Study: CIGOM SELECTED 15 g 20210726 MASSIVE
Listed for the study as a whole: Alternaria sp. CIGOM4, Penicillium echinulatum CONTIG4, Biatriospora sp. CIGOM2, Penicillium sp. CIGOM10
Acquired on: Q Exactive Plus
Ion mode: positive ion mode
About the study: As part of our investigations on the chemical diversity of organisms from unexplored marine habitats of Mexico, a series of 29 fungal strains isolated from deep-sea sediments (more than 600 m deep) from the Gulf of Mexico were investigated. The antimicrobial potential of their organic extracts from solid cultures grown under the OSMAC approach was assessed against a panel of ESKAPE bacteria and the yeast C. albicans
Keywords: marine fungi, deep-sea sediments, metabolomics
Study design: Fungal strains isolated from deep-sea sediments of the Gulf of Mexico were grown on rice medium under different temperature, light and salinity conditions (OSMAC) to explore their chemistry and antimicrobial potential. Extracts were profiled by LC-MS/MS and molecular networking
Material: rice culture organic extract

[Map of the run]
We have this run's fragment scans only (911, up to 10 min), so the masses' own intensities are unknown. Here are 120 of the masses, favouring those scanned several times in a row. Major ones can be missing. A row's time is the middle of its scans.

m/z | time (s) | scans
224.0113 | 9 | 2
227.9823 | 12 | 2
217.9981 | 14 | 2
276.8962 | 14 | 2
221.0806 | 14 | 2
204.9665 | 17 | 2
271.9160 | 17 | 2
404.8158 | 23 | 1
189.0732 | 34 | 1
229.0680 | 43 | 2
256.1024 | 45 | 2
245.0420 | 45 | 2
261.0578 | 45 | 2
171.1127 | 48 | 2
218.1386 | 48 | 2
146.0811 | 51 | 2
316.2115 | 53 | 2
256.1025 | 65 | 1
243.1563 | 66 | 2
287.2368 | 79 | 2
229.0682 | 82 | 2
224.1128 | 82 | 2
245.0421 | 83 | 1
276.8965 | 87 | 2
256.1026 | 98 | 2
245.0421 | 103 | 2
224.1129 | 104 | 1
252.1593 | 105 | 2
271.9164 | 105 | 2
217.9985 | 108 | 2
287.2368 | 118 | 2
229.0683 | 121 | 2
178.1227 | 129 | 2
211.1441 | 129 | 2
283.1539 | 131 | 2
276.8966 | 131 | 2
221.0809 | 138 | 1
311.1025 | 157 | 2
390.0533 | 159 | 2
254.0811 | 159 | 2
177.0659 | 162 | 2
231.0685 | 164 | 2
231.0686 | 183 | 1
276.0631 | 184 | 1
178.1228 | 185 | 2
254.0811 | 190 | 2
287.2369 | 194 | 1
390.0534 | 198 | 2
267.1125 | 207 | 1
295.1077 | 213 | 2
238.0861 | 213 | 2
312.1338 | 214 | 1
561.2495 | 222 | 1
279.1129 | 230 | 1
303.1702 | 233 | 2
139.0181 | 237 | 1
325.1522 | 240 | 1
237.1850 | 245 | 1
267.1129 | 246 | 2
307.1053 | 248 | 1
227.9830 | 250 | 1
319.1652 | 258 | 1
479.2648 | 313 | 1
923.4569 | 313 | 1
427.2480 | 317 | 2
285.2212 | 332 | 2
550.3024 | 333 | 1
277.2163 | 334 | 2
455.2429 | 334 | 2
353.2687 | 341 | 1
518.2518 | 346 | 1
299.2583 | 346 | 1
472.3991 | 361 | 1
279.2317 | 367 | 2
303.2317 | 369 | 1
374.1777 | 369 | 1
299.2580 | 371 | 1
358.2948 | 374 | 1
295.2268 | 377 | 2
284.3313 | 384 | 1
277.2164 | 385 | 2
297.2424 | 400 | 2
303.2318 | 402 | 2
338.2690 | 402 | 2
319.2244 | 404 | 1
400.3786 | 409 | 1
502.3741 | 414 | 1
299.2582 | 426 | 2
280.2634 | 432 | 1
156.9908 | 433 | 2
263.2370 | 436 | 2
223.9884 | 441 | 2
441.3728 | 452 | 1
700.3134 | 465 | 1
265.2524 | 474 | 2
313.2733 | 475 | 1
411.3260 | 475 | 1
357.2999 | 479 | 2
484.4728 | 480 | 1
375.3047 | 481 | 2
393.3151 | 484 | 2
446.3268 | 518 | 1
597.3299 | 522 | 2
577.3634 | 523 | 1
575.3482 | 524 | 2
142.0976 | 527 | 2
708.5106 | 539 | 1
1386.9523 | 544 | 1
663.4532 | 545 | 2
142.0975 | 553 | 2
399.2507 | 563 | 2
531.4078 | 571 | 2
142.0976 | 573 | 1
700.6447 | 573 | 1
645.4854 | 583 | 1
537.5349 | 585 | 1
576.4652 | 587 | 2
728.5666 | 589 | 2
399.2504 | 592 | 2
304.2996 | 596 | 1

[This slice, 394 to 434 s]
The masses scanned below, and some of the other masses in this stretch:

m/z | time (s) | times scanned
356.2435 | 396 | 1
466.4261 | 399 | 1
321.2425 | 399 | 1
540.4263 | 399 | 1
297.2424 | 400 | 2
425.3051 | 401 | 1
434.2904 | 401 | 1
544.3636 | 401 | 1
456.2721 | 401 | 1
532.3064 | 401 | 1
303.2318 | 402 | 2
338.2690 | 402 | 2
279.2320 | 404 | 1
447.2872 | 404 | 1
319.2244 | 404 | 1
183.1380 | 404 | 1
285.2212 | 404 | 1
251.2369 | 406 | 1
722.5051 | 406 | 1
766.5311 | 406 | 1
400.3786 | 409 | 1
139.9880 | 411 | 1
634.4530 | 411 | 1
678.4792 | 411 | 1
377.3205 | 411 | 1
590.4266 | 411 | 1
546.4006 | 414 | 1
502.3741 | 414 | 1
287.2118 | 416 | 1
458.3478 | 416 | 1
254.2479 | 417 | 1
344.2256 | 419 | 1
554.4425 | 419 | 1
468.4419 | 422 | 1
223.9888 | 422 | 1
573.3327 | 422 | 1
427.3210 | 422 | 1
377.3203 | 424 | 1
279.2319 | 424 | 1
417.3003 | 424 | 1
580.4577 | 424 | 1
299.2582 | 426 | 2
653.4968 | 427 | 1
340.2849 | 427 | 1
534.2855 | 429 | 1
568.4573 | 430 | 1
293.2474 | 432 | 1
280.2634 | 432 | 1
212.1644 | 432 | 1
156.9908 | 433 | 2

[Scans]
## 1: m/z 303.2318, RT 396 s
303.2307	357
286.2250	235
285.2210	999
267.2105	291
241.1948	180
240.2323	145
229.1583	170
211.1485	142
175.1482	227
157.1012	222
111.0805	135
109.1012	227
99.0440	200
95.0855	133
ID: Composition C20H31O2+; not identified further.
Ranked candidates for C20H30O2 [M+H]+: 15% Methyltestosterone, CC12CCC(=O)C=C1CCC1C2CCC2(C)C1CCC2(C)O; 4% Norethandrolone, CCC1(O)CCC2C3CCC4=CC(=O)CCC4C3CCC21C; 3% CC1CCC2CC3C4(C)CC(=O)C4=C(CO)CCC13C2(C)C; 3% 11-hydroxy-9-harzien-3-one, CC1=C2C(O)CC2(C)C2CC3C(=O)CC(C)C2(CC1)C3(C)C; 75% not listed
Assigned peaks: 95.0855: C7H11+; 99.0440: C5H7O2+; 109.1012: C8H13+; 111.0805: C7H11O+; 157.1012: C12H13+; 175.1482: C13H19+; 229.1583: C16H21O+ loss of C4H10O; 241.1948: C18H25+ loss of C2H6O2; 267.2105: C20H27+ loss of 2 H2O; 285.2210: C20H29O+ loss of H2O; 303.2307: C20H31O2+ precursor

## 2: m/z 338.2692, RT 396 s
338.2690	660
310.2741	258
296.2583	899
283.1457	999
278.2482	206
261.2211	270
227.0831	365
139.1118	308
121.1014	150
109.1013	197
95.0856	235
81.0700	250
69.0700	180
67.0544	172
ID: Composition C20H36NO3+; not identified further.
Assigned peaks: 67.0544: C5H7+; 69.0700: C5H9+; 81.0700: C6H9+; 95.0856: C7H11+; 109.1013: C8H13+; 121.1014: C9H13+; 139.1118: C9H15O+; 261.2211: C18H29O+ loss of C2H7NO2; 278.2482: C18H32NO+ loss of C2H4O2; 296.2583: C18H34NO2+ loss of C2H2O; 310.2741: C19H36NO2+ loss of CO; 338.2690: C20H36NO3+ precursor

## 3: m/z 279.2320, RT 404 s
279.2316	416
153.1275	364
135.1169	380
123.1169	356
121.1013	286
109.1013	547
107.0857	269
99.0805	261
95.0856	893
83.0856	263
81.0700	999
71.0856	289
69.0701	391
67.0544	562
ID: Composition C18H31O2+; not identified further.
Assigned peaks: 67.0544: C5H7+; 69.0701: C5H9+; 71.0856: C5H11+; 81.0700: C6H9+; 83.0856: C6H11+; 95.0856: C7H11+; 99.0805: C6H11O+; 107.0857: C8H11+; 109.1013: C8H13+; 121.1013: C9H13+; 123.1169: C9H15+; 135.1169: C10H15+; 153.1275: C10H17O+; 279.2316: C18H31O2+ precursor

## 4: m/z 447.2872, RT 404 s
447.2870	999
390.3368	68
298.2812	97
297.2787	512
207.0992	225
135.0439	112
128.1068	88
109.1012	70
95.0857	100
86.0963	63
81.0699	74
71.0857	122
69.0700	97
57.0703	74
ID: Small ions: 128.1068 C7H14NO+, 109.1012 C8H13+, 95.0857 C7H11+, 86.0963 C5H12N+, 81.0699 C6H9+, 71.0857 C5H11+, 69.0700 C5H9+, 57.0703 C4H9+.

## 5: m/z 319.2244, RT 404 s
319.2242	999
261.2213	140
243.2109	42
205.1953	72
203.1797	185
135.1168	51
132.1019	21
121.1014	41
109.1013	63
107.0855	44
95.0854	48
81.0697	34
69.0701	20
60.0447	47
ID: Probably FA 18:2;O, C18H32O3, as [M+Na]+. Another ion of the same compound would help confirm this.
Assigned peaks: 69.0701: C5H9+; 81.0697: C6H9+; 95.0854: C7H11+; 107.0855: C8H11+; 109.1013: C8H13+; 121.1014: C9H13+; 135.1168: C10H15+; 203.1797: C15H23+; 205.1953: C15H25+; 243.2109: C18H27+; 261.2213: C18H29O+; 319.2242: C18H32NaO3+ precursor

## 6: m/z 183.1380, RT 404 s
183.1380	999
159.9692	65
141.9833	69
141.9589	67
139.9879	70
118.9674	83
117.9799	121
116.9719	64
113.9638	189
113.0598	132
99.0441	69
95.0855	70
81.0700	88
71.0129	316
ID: Best ion formula, uncertain: C11H19O2+. This spectrum alone may not be enough to confirm it.

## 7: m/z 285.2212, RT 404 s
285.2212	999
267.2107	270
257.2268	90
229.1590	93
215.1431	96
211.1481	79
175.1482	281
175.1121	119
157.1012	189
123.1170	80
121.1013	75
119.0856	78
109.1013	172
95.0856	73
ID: Composition C20H29O+; not identified further.
Assigned peaks: 95.0856: C7H11+; 109.1013: C8H13+; 119.0856: C9H11+; 121.1013: C9H13+; 123.1170: C9H15+; 157.1012: C12H13+; 175.1121: C12H15O+; 175.1482: C13H19+; 211.1481: C16H19+ loss of C4H10O; 215.1431: C15H19O+ loss of C5H10; 229.1590: C16H21O+ loss of C4H8; 257.2268: C19H29+ loss of CO; 267.2107: C20H27+ loss of H2O; 285.2212: C20H29O+ precursor

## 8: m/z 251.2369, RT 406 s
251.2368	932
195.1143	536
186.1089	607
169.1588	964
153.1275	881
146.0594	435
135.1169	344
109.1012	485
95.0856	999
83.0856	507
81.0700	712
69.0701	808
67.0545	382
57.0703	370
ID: Composition C17H31O+; not identified further.
Assigned peaks: 57.0703: C4H9+; 67.0545: C5H7+; 69.0701: C5H9+; 81.0700: C6H9+; 83.0856: C6H11+; 95.0856: C7H11+; 109.1012: C8H13+; 135.1169: C10H15+; 153.1275: C10H17O+ loss of C7H14; 169.1588: C11H21O+ loss of C6H10; 251.2368: C17H31O+ precursor

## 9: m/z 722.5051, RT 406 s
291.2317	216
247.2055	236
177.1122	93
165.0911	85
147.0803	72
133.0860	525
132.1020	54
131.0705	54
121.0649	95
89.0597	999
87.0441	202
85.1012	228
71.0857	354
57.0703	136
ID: Tentatively CCCCCCCCCc1ccc(OCCOCCOCCOCCOCCOCCOCCOCCOCCOCCOCCO)cc1 or a related isomer (C37H68O12, [M+NH4]+).
Ranked candidates for C37H68O12 [M+NH4]+: 37% CCCCCCCCCc1ccc(OCCOCCOCCOCCOCCOCCOCCOCCOCCOCCOCCO)cc1; 11% CCCCCCC(C)(C)c1ccc(OCCOCCOCCOCCOCCOCCOCCOCCOCCOCCOCCO)cc1; 6% CCC(C)CCC(CC)c1ccc(OCCOCCOCCOCCOCCOCCOCCOCCOCCOCCOCCO)cc1; 46% not listed
Assigned peaks: 57.0703: C4H9+; 71.0857: C5H11+; 85.1012: C6H13+; 87.0441: C4H7O2+; 89.0597: C4H9O2+; 121.0649: C8H9O+; 131.0705: C6H11O3+; 133.0860: C6H13O3+; 147.0803: C10H11O+; 165.0911: C10H13O2+; 177.1122: C8H17O4+; 247.2055: C17H27O+; 291.2317: C19H31O2+

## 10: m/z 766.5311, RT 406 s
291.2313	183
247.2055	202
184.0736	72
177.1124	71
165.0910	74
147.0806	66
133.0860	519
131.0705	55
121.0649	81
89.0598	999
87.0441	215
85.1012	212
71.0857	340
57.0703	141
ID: Tentatively CCCCCCCCCc1ccc(OCCOCCOCCOCCOCCOCCOCCOCCOCCOCCOCCOCCO)cc1 or a related isomer (C39H72O13, [M+NH4]+). Class: Phenol ethers.
Ranked candidates for C39H72O13 [M+NH4]+: 34% CCCCCCCCCc1ccc(OCCOCCOCCOCCOCCOCCOCCOCCOCCOCCOCCOCCO)cc1; 10% CCCCCCC(C)(C)c1ccc(OCCOCCOCCOCCOCCOCCOCCOCCOCCOCCOCCOCCO)cc1; 6% CCC(C)CCC(CC)c1ccc(OCCOCCOCCOCCOCCOCCOCCOCCOCCOCCOCCOCCO)cc1; 3% CCCCC(CCCC)c1ccc(OCCOCCOCCOCCOCCOCCOCCOCCOCCOCCOCCOCCO)cc1; 47% not listed
Assigned peaks: 57.0703: C4H9+; 71.0857: C5H11+; 85.1012: C6H13+; 87.0441: C4H7O2+; 89.0598: C4H9O2+; 121.0649: C8H9O+; 131.0705: C6H11O3+; 133.0860: C6H13O3+; 147.0806: C10H11O+; 165.0910: C10H13O2+; 177.1124: C8H17O4+; 247.2055: C17H27O+; 291.2313: C19H31O2+

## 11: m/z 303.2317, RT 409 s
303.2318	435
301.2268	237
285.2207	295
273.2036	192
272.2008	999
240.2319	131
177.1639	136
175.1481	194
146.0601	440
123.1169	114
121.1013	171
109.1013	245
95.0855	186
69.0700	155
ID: Composition C20H31O2+; not identified further.

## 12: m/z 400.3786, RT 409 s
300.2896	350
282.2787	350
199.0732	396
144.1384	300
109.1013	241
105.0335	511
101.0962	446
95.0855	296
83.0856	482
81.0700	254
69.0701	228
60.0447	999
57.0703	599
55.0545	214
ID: Best ion formula, uncertain: C24H50NO3+.
Assigned peaks: 55.0545: C4H7+; 57.0703: C4H9+; 69.0701: C5H9+; 81.0700: C6H9+; 83.0856: C6H11+; 95.0855: C7H11+; 101.0962: C6H13O+; 109.1013: C8H13+; 282.2787: C18H36NO+; 300.2896: C18H38NO2+

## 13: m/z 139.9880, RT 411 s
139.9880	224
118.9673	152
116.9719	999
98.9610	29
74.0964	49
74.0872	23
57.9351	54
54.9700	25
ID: Reads as inorganic or metal-containing ion.

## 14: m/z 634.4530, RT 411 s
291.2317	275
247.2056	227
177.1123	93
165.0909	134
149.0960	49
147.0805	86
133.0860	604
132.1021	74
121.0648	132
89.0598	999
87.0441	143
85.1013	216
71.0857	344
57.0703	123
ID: Composition C33H64NO10+; not identified further.
Assigned peaks: 57.0703: C4H9+; 71.0857: C5H11+; 85.1013: C6H13+; 87.0441: C4H7O2+; 89.0598: C4H9O2+; 121.0648: C8H9O+; 133.0860: C6H13O3+; 147.0805: C10H11O+; 149.0960: C10H13O+; 165.0909: C10H13O2+; 177.1123: C8H17O4+; 247.2056: C17H27O+; 291.2317: C19H31O2+

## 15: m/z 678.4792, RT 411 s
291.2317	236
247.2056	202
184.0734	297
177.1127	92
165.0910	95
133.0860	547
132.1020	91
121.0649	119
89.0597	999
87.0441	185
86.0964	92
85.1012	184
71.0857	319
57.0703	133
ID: Ion C35H68NO11+, likely [M+NH4]+ of C35H64O11; structure open.
Ranked candidates for C35H64O11 [M+NH4]+: 29% CCCCCCCCCc1ccc(OCCOCCOCCOCCOCCOCCOCCOCCOCCOCCO)cc1; 14% CCCCCCC(C)(C)c1ccc(OCCOCCOCCOCCOCCOCCOCCOCCOCCOCCO)cc1; 6% CC(C)C(C)CC(C)(C)c1ccc(OCCOCCOCCOCCOCCOCCOCCOCCOCCOCCO)cc1; 3% CC(C)CCCCCCc1ccc(OCCOCCOCCOCCOCCOCCOCCOCCOCCOCCO)cc1; 48% not listed
Assigned peaks: 57.0703: C4H9+; 71.0857: C5H11+; 85.1012: C6H13+; 87.0441: C4H7O2+; 89.0597: C4H9O2+; 121.0649: C8H9O+; 133.0860: C6H13O3+; 165.0910: C10H13O2+; 177.1127: C8H17O4+; 247.2056: C17H27O+; 291.2317: C19H31O2+

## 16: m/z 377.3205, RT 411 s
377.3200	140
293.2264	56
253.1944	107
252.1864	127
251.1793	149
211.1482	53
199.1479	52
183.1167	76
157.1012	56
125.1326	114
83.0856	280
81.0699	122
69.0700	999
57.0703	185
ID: Composition C28H41+; not identified further. Class: Steroids and steroid derivatives.
Assigned peaks: 57.0703: C4H9+; 69.0700: C5H9+; 81.0699: C6H9+; 83.0856: C6H11+; 125.1326: C9H17+; 157.1012: C12H13+; 183.1167: C14H15+; 199.1479: C15H19+; 211.1482: C16H19+; 251.1793: C19H23+; 253.1944: C19H25+; 293.2264: C22H29+ loss of C6H12; 377.3200: C28H41+ precursor

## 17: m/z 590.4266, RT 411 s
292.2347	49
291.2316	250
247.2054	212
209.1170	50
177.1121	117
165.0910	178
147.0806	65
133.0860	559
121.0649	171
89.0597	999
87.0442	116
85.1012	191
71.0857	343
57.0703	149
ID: Ion C31H60NO9+, likely [M+NH4]+ of C31H56O9; structure open.
Ranked candidates for C31H56O9 [M+NH4]+: 42% CCCCCCCCCc1ccc(OCCOCCOCCOCCOCCOCCOCCOCCO)cc1; 7% CCCCCCC(C)(C)c1ccc(OCCOCCOCCOCCOCCOCCOCCOCCO)cc1; 3% CCC(C)CCC(CC)c1ccc(OCCOCCOCCOCCOCCOCCOCCOCCO)cc1; 48% not listed
Assigned peaks: 57.0703: C4H9+; 71.0857: C5H11+; 85.1012: C6H13+; 87.0442: C4H7O2+; 121.0649: C8H9O+; 147.0806: C10H11O+; 165.0910: C10H13O2+; 209.1170: C12H17O3+; 247.2054: C17H27O+; 291.2316: C19H31O2+

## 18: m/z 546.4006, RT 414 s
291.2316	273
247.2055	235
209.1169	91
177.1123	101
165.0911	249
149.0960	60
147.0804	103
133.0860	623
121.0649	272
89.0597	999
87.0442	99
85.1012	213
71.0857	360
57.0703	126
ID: Tentatively CCCCCCCCCc1ccc(OCCOCCOCCOCCOCCOCCOCCO)cc1 or a related isomer (C29H52O8, [M+NH4]+).
Ranked candidates for C29H52O8 [M+NH4]+: 22% CCCCCCCCCc1ccc(OCCOCCOCCOCCOCCOCCOCCO)cc1; 18% CCCCCCC(C)(C)c1ccc(OCCOCCOCCOCCOCCOCCOCCO)cc1; 60% not listed
Assigned peaks: 57.0703: C4H9+; 71.0857: C5H11+; 85.1012: C6H13+; 87.0442: C4H7O2+; 121.0649: C8H9O+; 147.0804: C10H11O+; 149.0960: C10H13O+; 165.0911: C10H13O2+; 209.1169: C12H17O3+; 247.2055: C17H27O+; 291.2316: C19H31O2+

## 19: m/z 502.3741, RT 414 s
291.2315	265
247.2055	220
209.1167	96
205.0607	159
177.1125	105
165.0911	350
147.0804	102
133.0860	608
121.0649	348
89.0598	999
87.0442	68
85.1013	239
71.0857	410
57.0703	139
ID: Ion C27H52NO7+, likely [M+NH4]+ of C27H48O7; structure open.
Ranked candidates for C27H48O7 [M+NH4]+: 21% CCCCCCC(C)(C)c1ccc(OCCOCCOCCOCCOCCOCCO)cc1; 14% CCCCCCCCCc1ccc(OCCOCCOCCOCCOCCOCCO)cc1; 65% not listed
Assigned peaks: 57.0703: C4H9+; 71.0857: C5H11+; 85.1013: C6H13+; 87.0442: C4H7O2+; 121.0649: C8H9O+; 147.0804: C10H11O+; 165.0911: C10H13O2+; 209.1167: C12H17O3+; 247.2055: C17H27O+

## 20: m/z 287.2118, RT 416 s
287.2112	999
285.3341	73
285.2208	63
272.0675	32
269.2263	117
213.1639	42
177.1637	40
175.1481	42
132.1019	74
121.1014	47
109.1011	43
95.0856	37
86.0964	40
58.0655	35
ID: Small ions: 121.1014 C9H13+, 109.1011 C8H13+, 95.0856 C7H11+, 86.0964 C5H12N+, 58.0655 C3H8N+.

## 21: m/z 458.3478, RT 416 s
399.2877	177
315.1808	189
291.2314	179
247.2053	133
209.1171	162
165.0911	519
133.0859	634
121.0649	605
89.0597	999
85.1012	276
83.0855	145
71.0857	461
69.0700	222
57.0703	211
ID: Ion C25H48NO6+, likely [M+NH4]+ of C25H44O6; structure open.
Ranked candidates for C25H44O6 [M+NH4]+: 28% CCCCCCC(C)(C)c1ccc(OCCOCCOCCOCCOCCO)cc1; 14% CCCCCCCCCc1ccc(OCCOCCOCCOCCOCCO)cc1; 58% not listed
Assigned peaks: 57.0703: C4H9+; 69.0700: C5H9+; 71.0857: C5H11+; 83.0855: C6H11+; 85.1012: C6H13+; 121.0649: C8H9O+; 165.0911: C10H13O2+; 209.1171: C12H17O3+; 247.2053: C17H27O+; 315.1808: C16H27O6+

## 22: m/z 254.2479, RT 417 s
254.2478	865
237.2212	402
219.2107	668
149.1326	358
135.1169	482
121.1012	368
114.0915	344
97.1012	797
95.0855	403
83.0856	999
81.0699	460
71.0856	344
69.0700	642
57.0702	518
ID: Ion C16H32NO+, likely [M+H]+ of C16H31NO; structure open.
Assigned peaks: 57.0702: C4H9+; 69.0700: C5H9+; 71.0856: C5H11+; 81.0699: C6H9+; 83.0856: C6H11+; 95.0855: C7H11+; 97.1012: C7H13+; 114.0915: C6H12NO+; 121.1012: C9H13+; 135.1169: C10H15+; 219.2107: C16H27+ loss of H2O + NH3; 237.2212: C16H29O+ loss of NH3; 254.2478: C16H32NO+ precursor

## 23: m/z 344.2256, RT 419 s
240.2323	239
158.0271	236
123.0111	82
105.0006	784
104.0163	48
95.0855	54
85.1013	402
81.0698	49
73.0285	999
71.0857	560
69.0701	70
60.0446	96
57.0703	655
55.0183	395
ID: Best ion formula, uncertain: C18H34NO3S+.
Ranked candidates for C18H33NO3S [M+H]+: 15% CCCCCCCCCCCCOC(=O)CCS(=O)CCC#N (in silico); 85% not listed
Assigned peaks: 55.0183: C3H3O+; 57.0703: C4H9+; 60.0446: C2H6NO+; 69.0701: C5H9+; 71.0857: C5H11+; 73.0285: C3H5O2+; 81.0698: C6H9+; 85.1013: C6H13+; 95.0855: C7H11+; 104.0163: C3H6NOS+; 105.0006: C3H5O2S+; 123.0111: C3H7O3S+; 158.0271: C6H8NO2S+; 240.2323: C15H30NO+

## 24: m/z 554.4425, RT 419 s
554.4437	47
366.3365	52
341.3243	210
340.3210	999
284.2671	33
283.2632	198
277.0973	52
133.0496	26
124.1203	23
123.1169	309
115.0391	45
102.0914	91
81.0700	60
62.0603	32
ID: Composition C32H60NO6+; not identified further.
Assigned peaks: 81.0700: C6H9+; 102.0914: C5H12NO+; 115.0391: C5H7O3+; 123.1169: C9H15+; 283.2632: C18H35O2+; 340.3210: C21H42NO2+; 366.3365: C23H44NO2+; 554.4437: C32H60NO6+ precursor

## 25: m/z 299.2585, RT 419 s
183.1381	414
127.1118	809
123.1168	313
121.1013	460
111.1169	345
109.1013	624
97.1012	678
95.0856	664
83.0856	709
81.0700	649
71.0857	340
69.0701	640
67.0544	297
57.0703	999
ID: Composition C18H35O3+; not identified further. Class: Fatty Acyls.
Assigned peaks: 57.0703: C4H9+; 67.0544: C5H7+; 69.0701: C5H9+; 71.0857: C5H11+; 81.0700: C6H9+; 83.0856: C6H11+; 95.0856: C7H11+; 97.1012: C7H13+; 109.1013: C8H13+; 111.1169: C8H15+; 121.1013: C9H13+; 123.1168: C9H15+; 127.1118: C8H15O+; 183.1381: C11H19O2+

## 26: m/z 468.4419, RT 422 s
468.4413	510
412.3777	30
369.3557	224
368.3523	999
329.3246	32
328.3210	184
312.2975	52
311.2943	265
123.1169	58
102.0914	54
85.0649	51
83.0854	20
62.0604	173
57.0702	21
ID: Likely CCCCCCCCCCCCCCCCCC(=O)OCCN1C(C)(C)CC(O)CC1(C)C or a close isomer (C29H57NO3, [M+H]+).
Assigned peaks: 62.0604: C2H8NO+; 85.0649: C5H9O+; 102.0914: C5H12NO+; 123.1169: C9H15+; 311.2943: C20H39O2+; 328.3210: C20H42NO2+; 368.3523: C23H46NO2+; 468.4413: C29H58NO3+ precursor

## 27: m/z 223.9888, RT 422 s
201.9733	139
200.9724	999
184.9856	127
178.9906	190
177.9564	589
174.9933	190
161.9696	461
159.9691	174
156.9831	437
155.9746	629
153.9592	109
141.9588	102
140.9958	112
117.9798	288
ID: Reads as inorganic or metal-containing ion.

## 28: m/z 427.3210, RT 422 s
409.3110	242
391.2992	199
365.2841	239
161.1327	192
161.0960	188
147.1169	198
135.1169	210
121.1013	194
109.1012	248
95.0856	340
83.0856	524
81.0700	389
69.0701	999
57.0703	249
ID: Ion C28H43O3+, likely [M+H]+ of C28H42O3; structure open.
Ranked candidates for C28H42O3 [M+H]+: 7% 5,8-Epidioxyergosta-6,9(11),22-trien-3-ol, CC(C)C(C)C=CC(C)C1CCC2C34C=CC5(CC(O)CCC5(C)C3=CCC12C)OO4; 6% CC(C)C(C)C=CC(C)C1CCC2C3C(=O)C4OC45CC(O)CCC5(C)C3=CCC12C; 87% not listed
Assigned peaks: 57.0703: C4H9+; 69.0701: C5H9+; 81.0700: C6H9+; 83.0856: C6H11+; 95.0856: C7H11+; 109.1012: C8H13+; 121.1013: C9H13+; 135.1169: C10H15+; 147.1169: C11H15+; 161.0960: C11H13O+; 161.1327: C12H17+; 365.2841: C26H37O+ loss of C2H6O2; 391.2992: C28H39O+ loss of 2 H2O; 409.3110: C28H41O2+ loss of H2O

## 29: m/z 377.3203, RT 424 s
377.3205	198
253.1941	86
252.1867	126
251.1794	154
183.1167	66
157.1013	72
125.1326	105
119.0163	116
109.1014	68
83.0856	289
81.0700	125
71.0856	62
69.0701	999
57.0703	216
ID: Composition C28H41+; not identified further.
Assigned peaks: 57.0703: C4H9+; 69.0701: C5H9+; 71.0856: C5H11+; 81.0700: C6H9+; 83.0856: C6H11+; 109.1014: C8H13+; 125.1326: C9H17+; 157.1013: C12H13+; 183.1167: C14H15+; 251.1794: C19H23+; 252.1867: C19H24+•; 377.3205: C28H41+ precursor

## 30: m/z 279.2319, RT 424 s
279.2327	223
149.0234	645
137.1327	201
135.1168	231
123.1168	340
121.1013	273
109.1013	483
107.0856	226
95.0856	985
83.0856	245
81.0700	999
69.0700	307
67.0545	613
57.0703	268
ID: Composition C18H31O2+; not identified further. Class: Fatty Acyls.
Assigned peaks: 57.0703: C4H9+; 67.0545: C5H7+; 69.0700: C5H9+; 81.0700: C6H9+; 83.0856: C6H11+; 95.0856: C7H11+; 107.0856: C8H11+; 109.1013: C8H13+; 121.1013: C9H13+; 123.1168: C9H15+; 135.1168: C10H15+; 137.1327: C10H17+; 279.2327: C18H31O2+ precursor

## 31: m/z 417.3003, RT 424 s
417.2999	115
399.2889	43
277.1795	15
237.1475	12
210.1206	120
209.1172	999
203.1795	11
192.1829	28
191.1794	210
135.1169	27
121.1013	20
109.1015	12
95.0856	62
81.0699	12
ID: Best ion formula, uncertain: C26H41O4+.
Assigned peaks: 95.0856: C7H11+; 191.1794: C14H23+; 209.1172: C12H17O3+; 399.2889: C26H39O3+ loss of H2O; 417.2999: C26H41O4+ precursor

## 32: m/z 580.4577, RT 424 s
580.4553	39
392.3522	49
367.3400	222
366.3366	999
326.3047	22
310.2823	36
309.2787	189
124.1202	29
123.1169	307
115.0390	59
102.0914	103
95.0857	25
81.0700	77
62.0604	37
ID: Best ion formula, uncertain: C34H62NO6+.
Assigned peaks: 81.0700: C6H9+; 102.0914: C5H12NO+; 115.0390: C5H7O3+; 123.1169: C9H15+; 309.2787: C20H37O2+; 366.3366: C23H44NO2+; 392.3522: C25H46NO2+; 580.4553: C34H62NO6+ precursor

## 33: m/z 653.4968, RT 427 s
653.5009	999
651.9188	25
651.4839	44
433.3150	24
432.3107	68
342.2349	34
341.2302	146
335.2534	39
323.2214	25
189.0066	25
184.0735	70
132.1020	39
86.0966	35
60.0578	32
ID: Small ions: 132.1020 C6H14NO2+, 86.0966 C5H12N+.

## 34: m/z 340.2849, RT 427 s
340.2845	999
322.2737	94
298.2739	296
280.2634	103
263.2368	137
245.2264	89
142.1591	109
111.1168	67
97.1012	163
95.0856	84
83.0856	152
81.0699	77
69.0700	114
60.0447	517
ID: Composition C20H38NO3+; not identified further.
Assigned peaks: 60.0447: C2H6NO+; 69.0700: C5H9+; 81.0699: C6H9+; 83.0856: C6H11+; 95.0856: C7H11+; 97.1012: C7H13+; 111.1168: C8H15+; 142.1591: C9H20N+; 245.2264: C18H29+; 263.2368: C18H31O+ loss of C2H7NO2; 280.2634: C18H34NO+ loss of C2H4O2; 298.2739: C18H36NO2+ loss of C2H2O; 322.2737: C20H36NO2+ loss of H2O; 340.2845: C20H38NO3+ precursor

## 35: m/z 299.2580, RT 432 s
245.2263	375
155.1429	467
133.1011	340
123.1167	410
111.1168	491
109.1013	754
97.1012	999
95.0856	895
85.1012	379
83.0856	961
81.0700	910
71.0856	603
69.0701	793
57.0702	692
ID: Ion C18H35O3+, likely [M+H]+ of C18H34O3; structure open.
Assigned peaks: 57.0702: C4H9+; 69.0701: C5H9+; 71.0856: C5H11+; 81.0700: C6H9+; 83.0856: C6H11+; 85.1012: C6H13+; 95.0856: C7H11+; 97.1012: C7H13+; 109.1013: C8H13+; 111.1168: C8H15+; 123.1167: C9H15+; 133.1011: C10H13+; 155.1429: C10H19O+; 245.2263: C18H29+ loss of 3 H2O

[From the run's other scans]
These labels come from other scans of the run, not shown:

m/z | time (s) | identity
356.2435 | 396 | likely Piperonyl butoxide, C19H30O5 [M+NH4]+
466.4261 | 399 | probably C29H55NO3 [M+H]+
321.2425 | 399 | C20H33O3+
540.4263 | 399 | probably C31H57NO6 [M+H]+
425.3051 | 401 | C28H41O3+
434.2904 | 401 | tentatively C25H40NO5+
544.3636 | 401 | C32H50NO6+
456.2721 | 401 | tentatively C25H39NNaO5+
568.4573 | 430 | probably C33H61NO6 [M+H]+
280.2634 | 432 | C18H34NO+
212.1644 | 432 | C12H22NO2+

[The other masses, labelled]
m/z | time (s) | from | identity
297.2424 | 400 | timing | probably [M+H]+ of the molecule that gives 319.2244 (likely FA 18:2;O)
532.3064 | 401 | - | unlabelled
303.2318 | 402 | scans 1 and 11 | C20H31O2+
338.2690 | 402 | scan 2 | C20H36NO3+
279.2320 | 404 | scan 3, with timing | probably [M+H-H2O]+ of the molecule that gives 319.2244 (likely FA 18:2;O)
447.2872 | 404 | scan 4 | unlabelled
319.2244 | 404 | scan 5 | likely FA 18:2;O, C18H32O3 [M+Na]+
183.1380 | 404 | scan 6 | tentatively C11H19O2+
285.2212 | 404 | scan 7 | C20H29O+
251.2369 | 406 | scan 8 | C17H31O+
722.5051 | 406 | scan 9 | tentatively CCCCCCCCCc1ccc(OCCOCCOCCOCCOCCOCCOCCOCCOCCOCCOCCO)cc1 or an isomer, C37H68O12 [M+NH4]+, usually a lab contaminant
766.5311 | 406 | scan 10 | tentatively CCCCCCCCCc1ccc(OCCOCCOCCOCCOCCOCCOCCOCCOCCOCCOCCOCCO)cc1 or an isomer, C39H72O13 [M+NH4]+, usually a lab contaminant
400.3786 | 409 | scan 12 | tentatively C24H50NO3+
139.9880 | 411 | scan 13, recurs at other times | probably an inorganic or metal-containing ion (perhaps background, or a peak's tail)
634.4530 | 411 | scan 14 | C33H64NO10+, in a PEG-type series, so probably a contaminant
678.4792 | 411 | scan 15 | probably C35H64O11 [M+NH4]+, in a PEG-type series, so probably a contaminant
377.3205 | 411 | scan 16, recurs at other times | C28H41+ (perhaps background, or a peak's tail)
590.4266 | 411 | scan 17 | probably C31H56O9 [M+NH4]+, in a PEG-type series, so probably a contaminant
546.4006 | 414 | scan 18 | tentatively CCCCCCCCCc1ccc(OCCOCCOCCOCCOCCOCCOCCO)cc1 or an isomer, C29H52O8 [M+NH4]+, usually a lab contaminant
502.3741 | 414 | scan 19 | probably C27H48O7 [M+NH4]+, in a PEG-type series, so probably a contaminant
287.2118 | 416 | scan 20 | unlabelled
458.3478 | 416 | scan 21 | probably C25H44O6 [M+NH4]+, in a PEG-type series, so probably a contaminant
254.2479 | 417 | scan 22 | probably C16H31NO [M+H]+
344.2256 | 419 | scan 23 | tentatively C18H34NO3S+
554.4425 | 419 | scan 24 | C32H60NO6+
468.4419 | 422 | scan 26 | likely CCCCCCCCCCCCCCCCCC(=O)OCCN1C(C)(C)CC(O)CC1(C)C or an isomer, C29H57NO3 [M+H]+, usually a lab contaminant
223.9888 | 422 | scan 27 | probably an inorganic or metal-containing ion
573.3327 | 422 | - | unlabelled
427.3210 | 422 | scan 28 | probably C28H42O3 [M+H]+
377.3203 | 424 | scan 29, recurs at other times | C28H41+ (perhaps background, or a peak's tail)
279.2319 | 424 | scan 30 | C18H31O2+
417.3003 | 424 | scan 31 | tentatively C26H41O4+
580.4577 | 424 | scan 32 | tentatively C34H62NO6+
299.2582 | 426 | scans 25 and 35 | probably C18H34O3 [M+H]+
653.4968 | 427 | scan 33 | unlabelled
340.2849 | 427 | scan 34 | C20H38NO3+
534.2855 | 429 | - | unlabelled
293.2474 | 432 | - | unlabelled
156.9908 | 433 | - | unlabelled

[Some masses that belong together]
- At 404 s, 3 masses probably come from one molecule, likely FA 18:2;O (C18H32O3): 319.2244 [M+Na]+, 297.2424 [M+H]+ and 279.2320 [M+H-H2O]+.